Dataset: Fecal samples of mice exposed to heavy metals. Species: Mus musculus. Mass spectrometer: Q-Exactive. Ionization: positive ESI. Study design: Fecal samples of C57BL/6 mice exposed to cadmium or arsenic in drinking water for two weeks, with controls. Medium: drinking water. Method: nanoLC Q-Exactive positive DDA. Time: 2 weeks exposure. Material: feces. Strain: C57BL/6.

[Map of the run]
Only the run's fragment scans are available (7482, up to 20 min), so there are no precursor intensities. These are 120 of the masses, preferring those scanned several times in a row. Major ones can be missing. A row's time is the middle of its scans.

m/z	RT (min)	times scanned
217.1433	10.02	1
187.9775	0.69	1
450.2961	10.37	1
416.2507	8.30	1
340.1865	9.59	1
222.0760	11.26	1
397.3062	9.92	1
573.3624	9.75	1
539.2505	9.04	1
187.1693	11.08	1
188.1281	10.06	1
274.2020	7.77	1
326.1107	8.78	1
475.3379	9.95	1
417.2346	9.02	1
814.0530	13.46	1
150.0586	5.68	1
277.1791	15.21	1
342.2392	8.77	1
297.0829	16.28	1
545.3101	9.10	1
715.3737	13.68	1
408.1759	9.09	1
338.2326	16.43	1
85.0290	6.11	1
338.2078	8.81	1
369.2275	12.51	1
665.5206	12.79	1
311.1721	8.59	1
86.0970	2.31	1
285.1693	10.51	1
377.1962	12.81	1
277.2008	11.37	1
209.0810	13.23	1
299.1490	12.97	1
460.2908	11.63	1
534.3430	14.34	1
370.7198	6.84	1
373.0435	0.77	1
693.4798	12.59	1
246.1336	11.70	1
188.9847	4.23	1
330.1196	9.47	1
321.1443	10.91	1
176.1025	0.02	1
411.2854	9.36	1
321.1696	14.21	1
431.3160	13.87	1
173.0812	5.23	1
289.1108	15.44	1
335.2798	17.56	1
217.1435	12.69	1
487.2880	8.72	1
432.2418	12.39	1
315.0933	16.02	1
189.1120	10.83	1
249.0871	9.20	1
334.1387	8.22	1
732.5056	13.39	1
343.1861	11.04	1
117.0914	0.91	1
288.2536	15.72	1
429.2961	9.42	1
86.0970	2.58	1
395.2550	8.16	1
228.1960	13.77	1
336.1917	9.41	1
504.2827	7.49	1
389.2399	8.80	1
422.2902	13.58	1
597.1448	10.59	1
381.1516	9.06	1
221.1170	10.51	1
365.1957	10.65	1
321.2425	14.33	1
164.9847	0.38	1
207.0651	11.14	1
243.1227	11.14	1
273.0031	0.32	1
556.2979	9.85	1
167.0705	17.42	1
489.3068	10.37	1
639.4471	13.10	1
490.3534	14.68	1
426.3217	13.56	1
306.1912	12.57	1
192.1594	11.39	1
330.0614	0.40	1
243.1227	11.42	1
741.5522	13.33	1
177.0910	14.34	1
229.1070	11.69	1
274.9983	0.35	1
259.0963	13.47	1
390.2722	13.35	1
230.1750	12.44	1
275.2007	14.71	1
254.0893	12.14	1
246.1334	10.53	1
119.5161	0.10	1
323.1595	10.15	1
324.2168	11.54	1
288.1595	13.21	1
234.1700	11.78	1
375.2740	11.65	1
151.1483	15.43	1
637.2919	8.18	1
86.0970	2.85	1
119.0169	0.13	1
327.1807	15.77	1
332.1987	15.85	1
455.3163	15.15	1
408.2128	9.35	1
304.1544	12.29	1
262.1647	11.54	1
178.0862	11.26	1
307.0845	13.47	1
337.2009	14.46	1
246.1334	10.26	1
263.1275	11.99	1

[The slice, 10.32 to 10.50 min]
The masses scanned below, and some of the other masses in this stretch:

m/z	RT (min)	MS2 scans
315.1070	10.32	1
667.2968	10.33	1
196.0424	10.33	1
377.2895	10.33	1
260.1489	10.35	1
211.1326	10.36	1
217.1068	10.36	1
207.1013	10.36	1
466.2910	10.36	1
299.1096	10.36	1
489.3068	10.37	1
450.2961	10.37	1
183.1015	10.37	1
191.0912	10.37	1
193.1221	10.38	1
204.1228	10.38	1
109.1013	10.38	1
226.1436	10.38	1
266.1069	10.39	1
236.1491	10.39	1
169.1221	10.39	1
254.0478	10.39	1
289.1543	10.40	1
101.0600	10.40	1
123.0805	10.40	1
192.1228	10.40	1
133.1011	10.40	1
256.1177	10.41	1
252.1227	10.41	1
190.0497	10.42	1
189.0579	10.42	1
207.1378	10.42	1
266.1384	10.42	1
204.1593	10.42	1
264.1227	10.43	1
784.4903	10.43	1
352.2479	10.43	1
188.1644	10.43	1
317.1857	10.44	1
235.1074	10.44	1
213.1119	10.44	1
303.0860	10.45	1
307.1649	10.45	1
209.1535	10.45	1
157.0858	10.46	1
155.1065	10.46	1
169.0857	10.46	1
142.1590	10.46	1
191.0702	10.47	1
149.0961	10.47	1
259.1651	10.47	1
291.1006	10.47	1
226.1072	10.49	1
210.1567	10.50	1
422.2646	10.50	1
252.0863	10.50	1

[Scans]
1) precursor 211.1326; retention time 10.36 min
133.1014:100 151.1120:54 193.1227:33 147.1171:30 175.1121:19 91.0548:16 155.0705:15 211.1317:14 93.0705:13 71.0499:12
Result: [M+H]+, C12H18O3, C1CC(CC(=O)O)C(CC=CCC)C1=O, Jasmonic acid [level 2].
Annotated peaks:
- 211.1317: precursor
- 193.1227: C12H17O2+ loss of H2O
- 175.1121: C12H15O+ loss of 2 H2O
- 155.0705: C8H11O3+ (*CC1C(=O)CCC1CC(=O)O)
- 151.1120: C10H15O+ (*C1CCC(=O)C1CC=CCC)
- 147.1171: C11H15+ loss of CH2O2 + H2O
- 133.1014: C10H13+ loss of C2H6O3
- 93.0705: C7H9+ loss of C5H10O3
- 91.0548: C7H7+ loss of C5H12O3
- 71.0499: C4H7O+ loss of C8H12O2

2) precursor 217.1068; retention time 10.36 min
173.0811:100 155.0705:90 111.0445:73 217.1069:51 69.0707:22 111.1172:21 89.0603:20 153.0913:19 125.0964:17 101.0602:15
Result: Composition C10H17O5+; not identified further.
Annotated peaks:
- 217.1069: precursor
- 173.0811: C8H13O4+ loss of C2H4O
- 155.0705: C8H11O3+ loss of C2H6O2
- 153.0913: C9H13O2+ loss of CH2O2 + H2O
- 125.0964: C8H13O+ loss of C2H4O4
- 111.1172: C8H15+ loss of C2H2O5
- 111.0445: C6H7O2+ loss of C4H10O3
- 101.0602: C5H9O2+ loss of C5H8O3
- 89.0603: C4H9O2+ loss of C6H8O3
- 69.0707: C5H9+ loss of C5H8O5

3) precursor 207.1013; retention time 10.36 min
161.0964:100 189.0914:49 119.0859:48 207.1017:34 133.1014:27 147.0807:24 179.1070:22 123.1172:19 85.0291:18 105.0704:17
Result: Composition C12H15O3+; not identified further.
Annotated peaks:
- 207.1017: precursor
- 189.0914: C12H13O2+ loss of H2O
- 179.1070: C11H15O2+ loss of CO
- 161.0964: C11H13O+ loss of CH2O2
- 147.0807: C10H11O+ loss of C2H4O2
- 133.1014: C10H13+ loss of C2H2O3
- 123.1172: C9H15+ loss of C3O3
- 119.0859: C9H11+ loss of C3H4O3
- 105.0704: C8H9+ loss of C4H6O3
- 85.0291: C4H5O2+ loss of C8H10O

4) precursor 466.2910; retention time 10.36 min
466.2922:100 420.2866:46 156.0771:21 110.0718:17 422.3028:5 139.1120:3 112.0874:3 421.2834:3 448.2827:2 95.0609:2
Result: Best ion formula, uncertain: C24H40N3O6+. A better scan would help confirm this.
Annotated peaks:
- 466.2922: precursor
- 448.2827: C24H38N3O5+ loss of H2O
- 422.3028: C23H40N3O4+ loss of CO2
- 420.2866: C23H38N3O4+ loss of CH2O2
- 156.0771: C6H10N3O2+
- 139.1120: C9H15O+
- 112.0874: C5H10N3+
- 110.0718: C5H8N3+
- 95.0609: C5H7N2+

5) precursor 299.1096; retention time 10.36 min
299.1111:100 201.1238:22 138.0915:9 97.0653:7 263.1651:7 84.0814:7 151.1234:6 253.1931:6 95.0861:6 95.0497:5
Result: Fragments with one fitting formula: 97.0653 C6H9O+, 95.0861 C7H11+, 95.0497 C6H7O+, 84.0814 C5H10N+. Possible markers: 84.0814 (lysine or pipecolate immonium). No formula scored well. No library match.

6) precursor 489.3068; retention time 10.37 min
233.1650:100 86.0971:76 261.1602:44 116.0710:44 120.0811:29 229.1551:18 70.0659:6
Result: Composition C26H41N4O5+; not identified further. Likely class: Polypeptides.
Annotated peaks:
- 261.1602: C15H21N2O2+
- 233.1650: C14H21N2O+
- 229.1551: C11H21N2O3+
- 120.0811: C8H10N+
- 116.0710: C5H10NO2+
- 86.0971: C5H12N+
- 70.0659: C4H8N+

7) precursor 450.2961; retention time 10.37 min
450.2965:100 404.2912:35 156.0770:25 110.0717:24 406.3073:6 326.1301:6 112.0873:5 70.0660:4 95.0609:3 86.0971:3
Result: Best ion formula, uncertain: C24H40N3O5+. Another ion of the same compound would help confirm this.
Annotated peaks:
- 450.2965: precursor
- 406.3073: C23H40N3O3+ loss of CO2
- 404.2912: C23H38N3O3+ loss of CH2O2
- 156.0770: C6H10N3O2+
- 112.0873: C5H10N3+
- 110.0717: C5H8N3+
- 95.0609: C5H7N2+
- 86.0971: C5H12N+
- 70.0660: C4H8N+

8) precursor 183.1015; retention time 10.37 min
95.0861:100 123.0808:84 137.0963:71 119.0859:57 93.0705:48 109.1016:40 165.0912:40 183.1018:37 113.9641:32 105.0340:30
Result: Composition C10H15O3+; not identified further.
Annotated peaks:
- 183.1018: precursor
- 165.0912: C10H13O2+ loss of H2O
- 137.0963: C9H13O+ loss of CH2O2
- 123.0808: C8H11O+ loss of C2H4O2
- 119.0859: C9H11+ loss of CH2O2 + H2O
- 109.1016: C8H13+ loss of C2H2O3
- 105.0340: C7H5O+
- 95.0861: C7H11+ loss of C3H4O3
- 93.0705: C7H9+ loss of C3H6O3

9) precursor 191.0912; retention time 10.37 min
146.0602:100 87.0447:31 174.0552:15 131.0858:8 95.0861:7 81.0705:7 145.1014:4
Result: Best ion formula, uncertain: C8H15O5+. Another ion of the same compound would help confirm this. Much of the strong signal is not assigned to this ion.

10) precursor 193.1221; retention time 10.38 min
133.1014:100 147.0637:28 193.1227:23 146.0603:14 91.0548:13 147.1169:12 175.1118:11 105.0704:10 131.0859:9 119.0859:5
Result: Composition C12H17O2+; not identified further.
Annotated peaks:
- 193.1227: precursor
- 175.1118: C12H15O+ loss of H2O
- 147.1169: C11H15+ loss of CH2O2
- 133.1014: C10H13+ loss of C2H4O2
- 131.0859: C10H11+ loss of C2H6O2
- 119.0859: C9H11+ loss of C3H6O2
- 105.0704: C8H9+ loss of C4H8O2
- 91.0548: C7H7+ loss of C5H10O2

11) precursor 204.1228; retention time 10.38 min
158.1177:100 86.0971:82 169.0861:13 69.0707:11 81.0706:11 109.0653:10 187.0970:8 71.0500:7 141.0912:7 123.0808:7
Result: Composition C9H18NO4+; not identified further.
Annotated peaks:
- 187.0970: C9H15O4+ loss of NH3
- 169.0861: C9H13O3+ loss of H2O + NH3
- 158.1177: C8H16NO2+ loss of CH2O2
- 141.0912: C8H13O2+ loss of CH5NO2
- 123.0808: C8H11O+
- 109.0653: C7H9O+
- 86.0971: C5H12N+ loss of C4H6O4
- 81.0706: C6H9+ loss of C3H9NO4
- 71.0500: C4H7O+ loss of C5H11NO3
- 69.0707: C5H9+ loss of C4H9NO4

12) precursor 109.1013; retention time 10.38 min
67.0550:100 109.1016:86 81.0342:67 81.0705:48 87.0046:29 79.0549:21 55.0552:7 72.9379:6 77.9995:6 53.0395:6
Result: Composition C8H13+; not identified further.
Annotated peaks:
- 109.1016: precursor
- 81.0705: C6H9+ loss of C2H4
- 79.0549: C6H7+ loss of C2H6
- 67.0550: C5H7+ loss of C3H6
- 55.0552: C4H7+ loss of C4H6
- 53.0395: C4H5+ loss of C4H8

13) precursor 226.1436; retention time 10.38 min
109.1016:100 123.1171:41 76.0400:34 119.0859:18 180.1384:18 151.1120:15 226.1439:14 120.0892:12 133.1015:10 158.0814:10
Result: Composition C12H20NO3+; not identified further. Likely class: Carboxylic acids and derivatives.
Annotated peaks:
- 226.1439: precursor
- 180.1384: C11H18NO+ loss of CH2O2
- 158.0814: C7H12NO3+ loss of C5H8
- 151.1120: C10H15O+ loss of C2H5NO2
- 133.1015: C10H13+ loss of C2H7NO3
- 123.1171: C9H15+ loss of C3H5NO3
- 119.0859: C9H11+ loss of C3H9NO3
- 109.1016: C8H13+ loss of C4H7NO3
- 76.0400: C2H6NO2+ loss of C10H14O

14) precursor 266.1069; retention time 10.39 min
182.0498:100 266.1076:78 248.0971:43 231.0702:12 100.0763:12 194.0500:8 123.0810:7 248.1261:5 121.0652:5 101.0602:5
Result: [M+H]+ of C11H15N5OS, probably CSc1nc(NCC=C(C)CO)c2[nH]cnc2n1. Likely class: Imidazopyrimidines.
Annotated peaks:
- 266.1076: precursor
- 248.0971: C11H14N5S+ loss of H2O
- 231.0702: C11H11N4S+ loss of H2O + NH3
- 194.0500: C7H8N5S+ (*CNc1nc(SC)nc2nc[nH]c12)
- 182.0498: C6H8N5S+ (*Nc1nc(SC)nc2nc[nH]c12)
- 123.0810: C8H11O+ loss of C3H5N5S
- 121.0652: C8H9O+ loss of C3H7N5S
- 100.0763: C5H10NO+ (*NCC=C(C)CO)
Candidates for C11H15N5OS [M+H]+, with the chance of each:
- CSc1nc(NCC=C(C)CO)c2[nH]cnc2n1, p=77%
- other, p=23%

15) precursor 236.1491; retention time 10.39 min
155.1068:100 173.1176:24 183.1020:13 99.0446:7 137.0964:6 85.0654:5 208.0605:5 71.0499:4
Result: Best ion formula, uncertain: C10H22NO5+.
Annotated peaks:
- 183.1020: C10H15O3+ loss of 2 H2O + NH3
- 173.1176: C9H17O3+ loss of CH5NO2
- 155.1068: C9H15O2+
- 137.0964: C9H13O+
- 99.0446: C5H7O2+
- 85.0654: C5H9O+ loss of C5H13NO4
- 71.0499: C4H7O+ loss of C6H15NO4

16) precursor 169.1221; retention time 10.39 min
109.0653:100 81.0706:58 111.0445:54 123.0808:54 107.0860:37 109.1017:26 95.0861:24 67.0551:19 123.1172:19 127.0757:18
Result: Composition C10H17O2+; not identified further.
Annotated peaks:
- 127.0757: C7H11O2+ loss of C3H6
- 123.1172: C9H15+ loss of CH2O2
- 123.0808: C8H11O+ loss of C2H6O
- 111.0445: C6H7O2+ loss of C4H10
- 109.1017: C8H13+ loss of C2H4O2
- 109.0653: C7H9O+ loss of C3H8O
- 107.0860: C8H11+ loss of C2H6O2
- 95.0861: C7H11+ loss of C3H6O2
- 81.0706: C6H9+ loss of C4H8O2
- 67.0551: C5H7+ loss of C5H10O2

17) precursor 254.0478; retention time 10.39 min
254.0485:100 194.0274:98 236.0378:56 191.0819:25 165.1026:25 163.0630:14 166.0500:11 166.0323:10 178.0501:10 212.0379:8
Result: Reads as metal adduct ion.

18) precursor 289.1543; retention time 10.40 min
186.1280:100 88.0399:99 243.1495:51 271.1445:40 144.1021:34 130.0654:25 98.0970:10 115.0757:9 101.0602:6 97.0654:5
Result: Likely formula C16H20N2O3 ([M+H]+, ion C16H21N2O3+).
Annotated peaks:
- 271.1445: C16H19N2O2+ loss of H2O
- 243.1495: C15H19N2O+ loss of CH2O2
- 186.1280: C13H16N+ loss of C3H5NO3
- 144.1021: C7H14NO2+ loss of C9H7NO
- 130.0654: C9H8N+ loss of C7H13NO3
- 115.0757: C6H11O2+ loss of C10H10N2O
- 101.0602: C5H9O2+ loss of C11H12N2O
- 98.0970: C6H12N+ loss of C10H9NO3
- 97.0654: C6H9O+ loss of C10H12N2O2
- 88.0399: C3H6NO2+
Candidates for C16H20N2O3 [M+H]+, with the chance of each:
- CC(C)CC(NCC(=O)c1c[nH]c2ccccc12)C(=O)O (in silico), p=17%
- other, p=83%

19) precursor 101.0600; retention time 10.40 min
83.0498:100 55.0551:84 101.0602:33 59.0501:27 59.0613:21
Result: Composition C5H9O2+; not identified further. Likely class: Lactones.
Annotated peaks:
- 101.0602: precursor
- 83.0498: C5H7O+ loss of H2O
- 59.0501: C3H7O+ loss of C2H2O
- 55.0551: C4H7+ loss of CH2O2

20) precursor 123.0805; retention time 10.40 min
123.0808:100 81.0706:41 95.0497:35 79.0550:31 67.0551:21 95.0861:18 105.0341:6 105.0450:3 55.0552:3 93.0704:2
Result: Composition C8H11O+; not identified further.
Annotated peaks:
- 123.0808: precursor
- 95.0861: C7H11+ loss of CO
- 95.0497: C6H7O+ loss of C2H4
- 93.0704: C7H9+ loss of CH2O
- 81.0706: C6H9+ loss of C2H2O
- 79.0550: C6H7+ loss of C2H4O
- 67.0551: C5H7+ loss of C3H4O
- 55.0552: C4H7+ loss of C4H4O

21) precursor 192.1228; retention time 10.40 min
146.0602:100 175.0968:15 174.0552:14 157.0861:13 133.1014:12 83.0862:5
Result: Composition C8H18NO4+; not identified further. Much of the strong signal is not assigned to this ion.

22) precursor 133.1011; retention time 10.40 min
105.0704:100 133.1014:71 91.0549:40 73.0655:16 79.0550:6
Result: Composition C10H13+; not identified further.
Annotated peaks:
- 133.1014: precursor
- 105.0704: C8H9+ loss of C2H4
- 91.0549: C7H7+ loss of C3H6
- 79.0550: C6H7+ loss of C4H6

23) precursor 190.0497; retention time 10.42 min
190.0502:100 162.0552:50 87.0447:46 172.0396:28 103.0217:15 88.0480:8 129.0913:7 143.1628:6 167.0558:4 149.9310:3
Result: Likely formula C10H7NO3 ([M+H]+, ion C10H8NO3+).

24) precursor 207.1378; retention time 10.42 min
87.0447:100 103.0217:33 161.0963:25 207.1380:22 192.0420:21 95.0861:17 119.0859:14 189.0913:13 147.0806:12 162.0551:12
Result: Composition C13H19O2+; not identified further.
Annotated peaks:
- 207.1380: precursor
- 161.0963: C11H13O+ loss of C2H6O
- 147.0806: C10H11O+ loss of C3H8O
- 119.0859: C9H11+ loss of C4H8O2
- 95.0861: C7H11+ loss of C6H8O2
- 87.0447: C4H7O2+ loss of C9H12

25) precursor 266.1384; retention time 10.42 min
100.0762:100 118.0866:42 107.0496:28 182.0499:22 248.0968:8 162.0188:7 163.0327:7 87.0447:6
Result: Composition C14H20NO4+; not identified further.
Annotated peaks:
- 118.0866: C5H12NO2+ loss of C9H8O2
- 107.0496: C7H7O+ loss of C7H13NO3
- 100.0762: C5H10NO+ loss of C9H10O3
- 87.0447: C4H7O2+ loss of C10H13NO2

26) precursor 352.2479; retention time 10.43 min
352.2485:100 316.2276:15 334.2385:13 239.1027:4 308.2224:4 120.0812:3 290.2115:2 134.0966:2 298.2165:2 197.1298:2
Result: Composition C20H34NO4+; not identified further.
Annotated peaks:
- 352.2485: precursor
- 334.2385: C20H32NO3+ loss of H2O
- 316.2276: C20H30NO2+ loss of 2 H2O
- 308.2224: C18H30NO3+ loss of C2H4O
- 298.2165: C20H28NO+ loss of 3 H2O
- 290.2115: C18H28NO2+ loss of C2H6O2
- 134.0966: C9H12N+
- 120.0812: C8H10N+

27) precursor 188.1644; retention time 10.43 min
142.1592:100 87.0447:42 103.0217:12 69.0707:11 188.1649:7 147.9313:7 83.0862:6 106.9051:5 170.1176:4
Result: Likely formula C10H21NO2 ([M+H]+, ion C10H22NO2+). Likely class: Carboxylic acids and derivatives.
Annotated peaks:
- 188.1649: precursor
- 142.1592: C9H20N+ loss of CH2O2
- 87.0447: C4H7O2+ loss of C6H15N
- 83.0862: C6H11+ loss of C4H11NO2
- 69.0707: C5H9+ loss of C5H13NO2

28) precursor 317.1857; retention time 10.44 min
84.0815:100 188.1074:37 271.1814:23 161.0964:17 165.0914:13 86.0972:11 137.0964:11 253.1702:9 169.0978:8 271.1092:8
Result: Formula only (level 4): C18H24N2O3, [M+H]+.
Annotated peaks:
- 271.1814: C17H23N2O+ loss of CH2O2
- 253.1702: C17H21N2+ loss of CH2O2 + H2O
- 188.1074: C12H14NO+ loss of C6H11NO2
- 169.0978: C8H13N2O2+ loss of C10H12O
- 165.0914: C10H13O2+ loss of C8H12N2O
- 161.0964: C11H13O+ loss of C7H12N2O2
- 137.0964: C9H13O+ loss of C9H12N2O2
- 86.0972: C5H12N+
- 84.0815: C5H10N+

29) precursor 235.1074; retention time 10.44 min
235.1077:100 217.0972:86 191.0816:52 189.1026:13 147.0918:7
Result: Composition C12H15N2O3+; not identified further.
Annotated peaks:
- 235.1077: precursor
- 217.0972: C12H13N2O2+ loss of H2O
- 191.0816: C10H11N2O2+ loss of C2H4O
- 189.1026: C11H13N2O+ loss of CH2O2
- 147.0918: C9H11N2+ loss of C3H4O3

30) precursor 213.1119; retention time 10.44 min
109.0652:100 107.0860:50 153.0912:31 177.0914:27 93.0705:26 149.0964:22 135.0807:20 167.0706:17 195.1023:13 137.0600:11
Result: Composition C11H17O4+; not identified further.
Annotated peaks:
- 195.1023: C11H15O3+ loss of H2O
- 177.0914: C11H13O2+ loss of 2 H2O
- 167.0706: C9H11O3+ loss of C2H6O
- 153.0912: C9H13O2+ loss of C2H4O2
- 149.0964: C10H13O+ loss of CH2O2 + H2O
- 137.0600: C8H9O2+ loss of C3H8O2
- 135.0807: C9H11O+ loss of C2H6O3
- 109.0652: C7H9O+ loss of C4H8O3
- 107.0860: C8H11+ loss of C3H6O4
- 93.0705: C7H9+ loss of C4H8O4

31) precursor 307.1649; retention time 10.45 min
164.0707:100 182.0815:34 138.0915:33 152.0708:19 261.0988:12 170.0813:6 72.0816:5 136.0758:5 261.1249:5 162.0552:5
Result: Composition C16H23N2O4+; not identified further.
Annotated peaks:
- 261.1249: C14H17N2O3+ loss of C2H6O
- 182.0815: C9H12NO3+ loss of C7H11NO
- 170.0813: C8H12NO3+ loss of C8H11NO
- 164.0707: C9H10NO2+ loss of C7H13NO2
- 162.0552: C9H8NO2+ loss of C7H15NO2
- 152.0708: C8H10NO2+ loss of C8H13NO2
- 138.0915: C8H12NO+ loss of C8H11NO3
- 136.0758: C8H10NO+ loss of C8H13NO3
- 72.0816: C4H10N+

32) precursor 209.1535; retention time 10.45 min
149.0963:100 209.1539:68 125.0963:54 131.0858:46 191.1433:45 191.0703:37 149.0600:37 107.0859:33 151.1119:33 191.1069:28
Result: Composition C13H21O2+; not identified further.
Annotated peaks:
- 209.1539: precursor
- 191.1433: C13H19O+ loss of H2O
- 151.1119: C10H15O+ loss of C3H6O
- 149.0963: C10H13O+ loss of C3H8O
- 131.0858: C10H11+
- 125.0963: C8H13O+ loss of C5H8O
- 107.0859: C8H11+ loss of C5H10O2

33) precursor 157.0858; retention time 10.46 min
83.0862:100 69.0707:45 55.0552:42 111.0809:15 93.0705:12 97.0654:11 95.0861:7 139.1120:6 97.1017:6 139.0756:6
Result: Composition C8H13O3+; not identified further. May be an in-source fragment.
Annotated peaks:
- 139.0756: C8H11O2+ loss of H2O
- 111.0809: C7H11O+ loss of CH2O2
- 97.0654: C6H9O+ loss of C2H4O2
- 95.0861: C7H11+ loss of CH2O3
- 93.0705: C7H9+ loss of CH2O2 + H2O
- 83.0862: C6H11+ loss of C2H2O3
- 69.0707: C5H9+ loss of C3H4O3
- 55.0552: C4H7+ loss of C4H6O3

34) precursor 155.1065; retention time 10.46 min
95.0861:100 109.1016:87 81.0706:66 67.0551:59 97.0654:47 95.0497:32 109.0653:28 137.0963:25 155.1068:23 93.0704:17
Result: Likely formula C9H14O2 ([M+H]+, ion C9H15O2+).
Annotated peaks:
- 155.1068: precursor
- 137.0963: C9H13O+ loss of H2O
- 109.1016: C8H13+ loss of CH2O2
- 109.0653: C7H9O+ loss of C2H6O
- 97.0654: C6H9O+ loss of C3H6O
- 95.0861: C7H11+ loss of C2H4O2
- 95.0497: C6H7O+ loss of C3H8O
- 93.0704: C7H9+ loss of C2H6O2
- 81.0706: C6H9+ loss of C3H6O2
- 67.0551: C5H7+ loss of C4H8O2
Candidates for C9H14O2 [M+H]+, with the chance of each:
- 5-pent-1-enyloxolan-2-one, CCCC=CC1CCC(=O)O1, p=21%
- other, p=79%

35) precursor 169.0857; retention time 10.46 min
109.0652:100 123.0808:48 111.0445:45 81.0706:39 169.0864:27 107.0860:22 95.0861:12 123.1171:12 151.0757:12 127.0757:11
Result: Composition C9H13O3+; not identified further.
Annotated peaks:
- 169.0864: precursor
- 151.0757: C9H11O2+ loss of H2O
- 127.0757: C7H11O2+ loss of C2H2O
- 123.0808: C8H11O+ loss of CH2O2
- 111.0445: C6H7O2+ loss of C3H6O
- 109.0652: C7H9O+ loss of C2H4O2
- 107.0860: C8H11+ loss of CH2O3
- 95.0861: C7H11+ loss of C2H2O3
- 81.0706: C6H9+ loss of C3H4O3

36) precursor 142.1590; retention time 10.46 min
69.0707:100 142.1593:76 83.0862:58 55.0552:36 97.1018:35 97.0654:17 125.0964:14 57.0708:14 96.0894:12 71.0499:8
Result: Composition C9H20N+; not identified further. May be an in-source fragment.
Annotated peaks:
- 142.1593: precursor
- 97.1018: C7H13+ loss of C2H7N
- 83.0862: C6H11+ loss of C3H9N
- 69.0707: C5H9+ loss of C4H11N
- 57.0708: C4H9+ loss of C5H11N
- 55.0552: C4H7+ loss of C5H13N

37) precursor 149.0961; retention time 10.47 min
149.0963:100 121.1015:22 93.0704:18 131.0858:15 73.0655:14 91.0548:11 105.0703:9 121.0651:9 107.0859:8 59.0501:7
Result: Composition C10H13O+; not identified further.
Annotated peaks:
- 149.0963: precursor
- 131.0858: C10H11+ loss of H2O
- 121.1015: C9H13+ loss of CO
- 121.0651: C8H9O+ loss of C2H4
- 107.0859: C8H11+ loss of C2H2O
- 105.0703: C8H9+ loss of C2H4O
- 93.0704: C7H9+ loss of C3H4O
- 91.0548: C7H7+ loss of C3H6O
- 73.0655: C4H9O+ loss of C6H4
- 59.0501: C3H7O+ loss of C7H6

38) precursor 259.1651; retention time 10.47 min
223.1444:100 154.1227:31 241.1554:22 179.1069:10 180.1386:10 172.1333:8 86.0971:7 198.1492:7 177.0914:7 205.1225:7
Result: Likely formula C12H22N2O4 ([M+H]+, ion C12H23N2O4+). Likely class: Fatty Acyls.
Annotated peaks:
- 241.1554: C12H21N2O3+ loss of H2O
- 223.1444: C12H19N2O2+ loss of 2 H2O
- 198.1492: C11H20NO2+ loss of CH3NO2
- 180.1386: C11H18NO+ loss of CH5NO3
- 179.1069: C11H15O2+
- 177.0914: C11H13O2+
- 172.1333: C9H18NO2+ loss of C3H5NO2
- 154.1227: C9H16NO+ loss of C3H7NO3
- 86.0971: C5H12N+ loss of C7H11NO4

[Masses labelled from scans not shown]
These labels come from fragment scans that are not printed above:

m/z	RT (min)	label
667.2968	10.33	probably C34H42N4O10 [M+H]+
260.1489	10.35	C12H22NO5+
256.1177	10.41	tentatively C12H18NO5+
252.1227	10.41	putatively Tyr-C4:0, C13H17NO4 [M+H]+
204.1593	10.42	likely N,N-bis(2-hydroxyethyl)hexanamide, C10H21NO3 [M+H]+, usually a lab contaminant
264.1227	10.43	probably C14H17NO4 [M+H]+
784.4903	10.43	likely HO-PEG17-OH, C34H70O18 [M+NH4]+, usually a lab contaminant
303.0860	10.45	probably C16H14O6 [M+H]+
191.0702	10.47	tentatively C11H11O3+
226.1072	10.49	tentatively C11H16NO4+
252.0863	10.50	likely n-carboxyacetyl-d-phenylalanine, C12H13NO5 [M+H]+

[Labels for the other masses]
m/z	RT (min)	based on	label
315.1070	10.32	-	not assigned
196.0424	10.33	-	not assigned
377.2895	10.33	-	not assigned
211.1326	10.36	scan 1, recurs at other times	putatively Jasmonic acid, C12H18O3 [M+H]+ (perhaps background, or a peak's tail)
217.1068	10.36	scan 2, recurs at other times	C10H17O5+ (perhaps background, or a peak's tail)
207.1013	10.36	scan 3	C12H15O3+
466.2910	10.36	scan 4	tentatively C24H40N3O6+
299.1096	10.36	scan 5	not assigned
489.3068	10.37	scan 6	C26H41N4O5+
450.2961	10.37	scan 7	tentatively C24H40N3O5+
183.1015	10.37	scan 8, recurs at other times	C10H15O3+ (perhaps background, or a peak's tail)
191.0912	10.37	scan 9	tentatively C8H15O5+ (the spectrum may be mixed)
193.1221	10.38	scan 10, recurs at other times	C12H17O2+ (perhaps background, or a peak's tail)
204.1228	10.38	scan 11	C9H18NO4+
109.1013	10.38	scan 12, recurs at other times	C8H13+ (perhaps background, or a peak's tail)
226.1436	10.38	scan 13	C12H20NO3+
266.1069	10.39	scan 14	likely CSc1nc(NCC=C(C)CO)c2[nH]cnc2n1, C11H15N5OS [M+H]+
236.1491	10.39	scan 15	tentatively C10H22NO5+
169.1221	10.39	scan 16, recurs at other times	C10H17O2+ (perhaps background, or a peak's tail)
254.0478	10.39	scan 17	probably a metal adduct ion
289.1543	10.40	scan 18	probably C16H20N2O3 [M+H]+
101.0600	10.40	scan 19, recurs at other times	C5H9O2+ (perhaps background, or a peak's tail)
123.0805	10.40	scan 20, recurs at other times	C8H11O+ (perhaps background, or a peak's tail)
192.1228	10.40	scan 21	probably C8H18NO4+ (the spectrum may be mixed)
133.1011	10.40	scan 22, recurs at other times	C10H13+ (perhaps background, or a peak's tail)
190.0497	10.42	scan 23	probably C10H7NO3 [M+H]+
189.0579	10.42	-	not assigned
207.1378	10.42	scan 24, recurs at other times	C13H19O2+ (perhaps background, or a peak's tail)
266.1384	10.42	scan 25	C14H20NO4+
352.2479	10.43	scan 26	C20H34NO4+
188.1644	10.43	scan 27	probably C10H21NO2 [M+H]+
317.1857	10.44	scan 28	probably C18H24N2O3 [M+H]+
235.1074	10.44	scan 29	C12H15N2O3+
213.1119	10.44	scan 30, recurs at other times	C11H17O4+ (perhaps background, or a peak's tail)
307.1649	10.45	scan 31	C16H23N2O4+
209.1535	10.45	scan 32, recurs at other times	C13H21O2+ (perhaps background, or a peak's tail)
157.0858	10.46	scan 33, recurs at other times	C8H13O3+ (perhaps background, or a peak's tail)
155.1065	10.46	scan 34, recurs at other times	probably C9H14O2 [M+H]+ (perhaps background, or a peak's tail)
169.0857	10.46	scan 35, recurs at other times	C9H13O3+ (perhaps background, or a peak's tail)
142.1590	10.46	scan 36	probably C9H20N+
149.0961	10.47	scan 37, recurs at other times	C10H13O+ (perhaps background, or a peak's tail)
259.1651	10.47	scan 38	probably C12H22N2O4 [M+H]+
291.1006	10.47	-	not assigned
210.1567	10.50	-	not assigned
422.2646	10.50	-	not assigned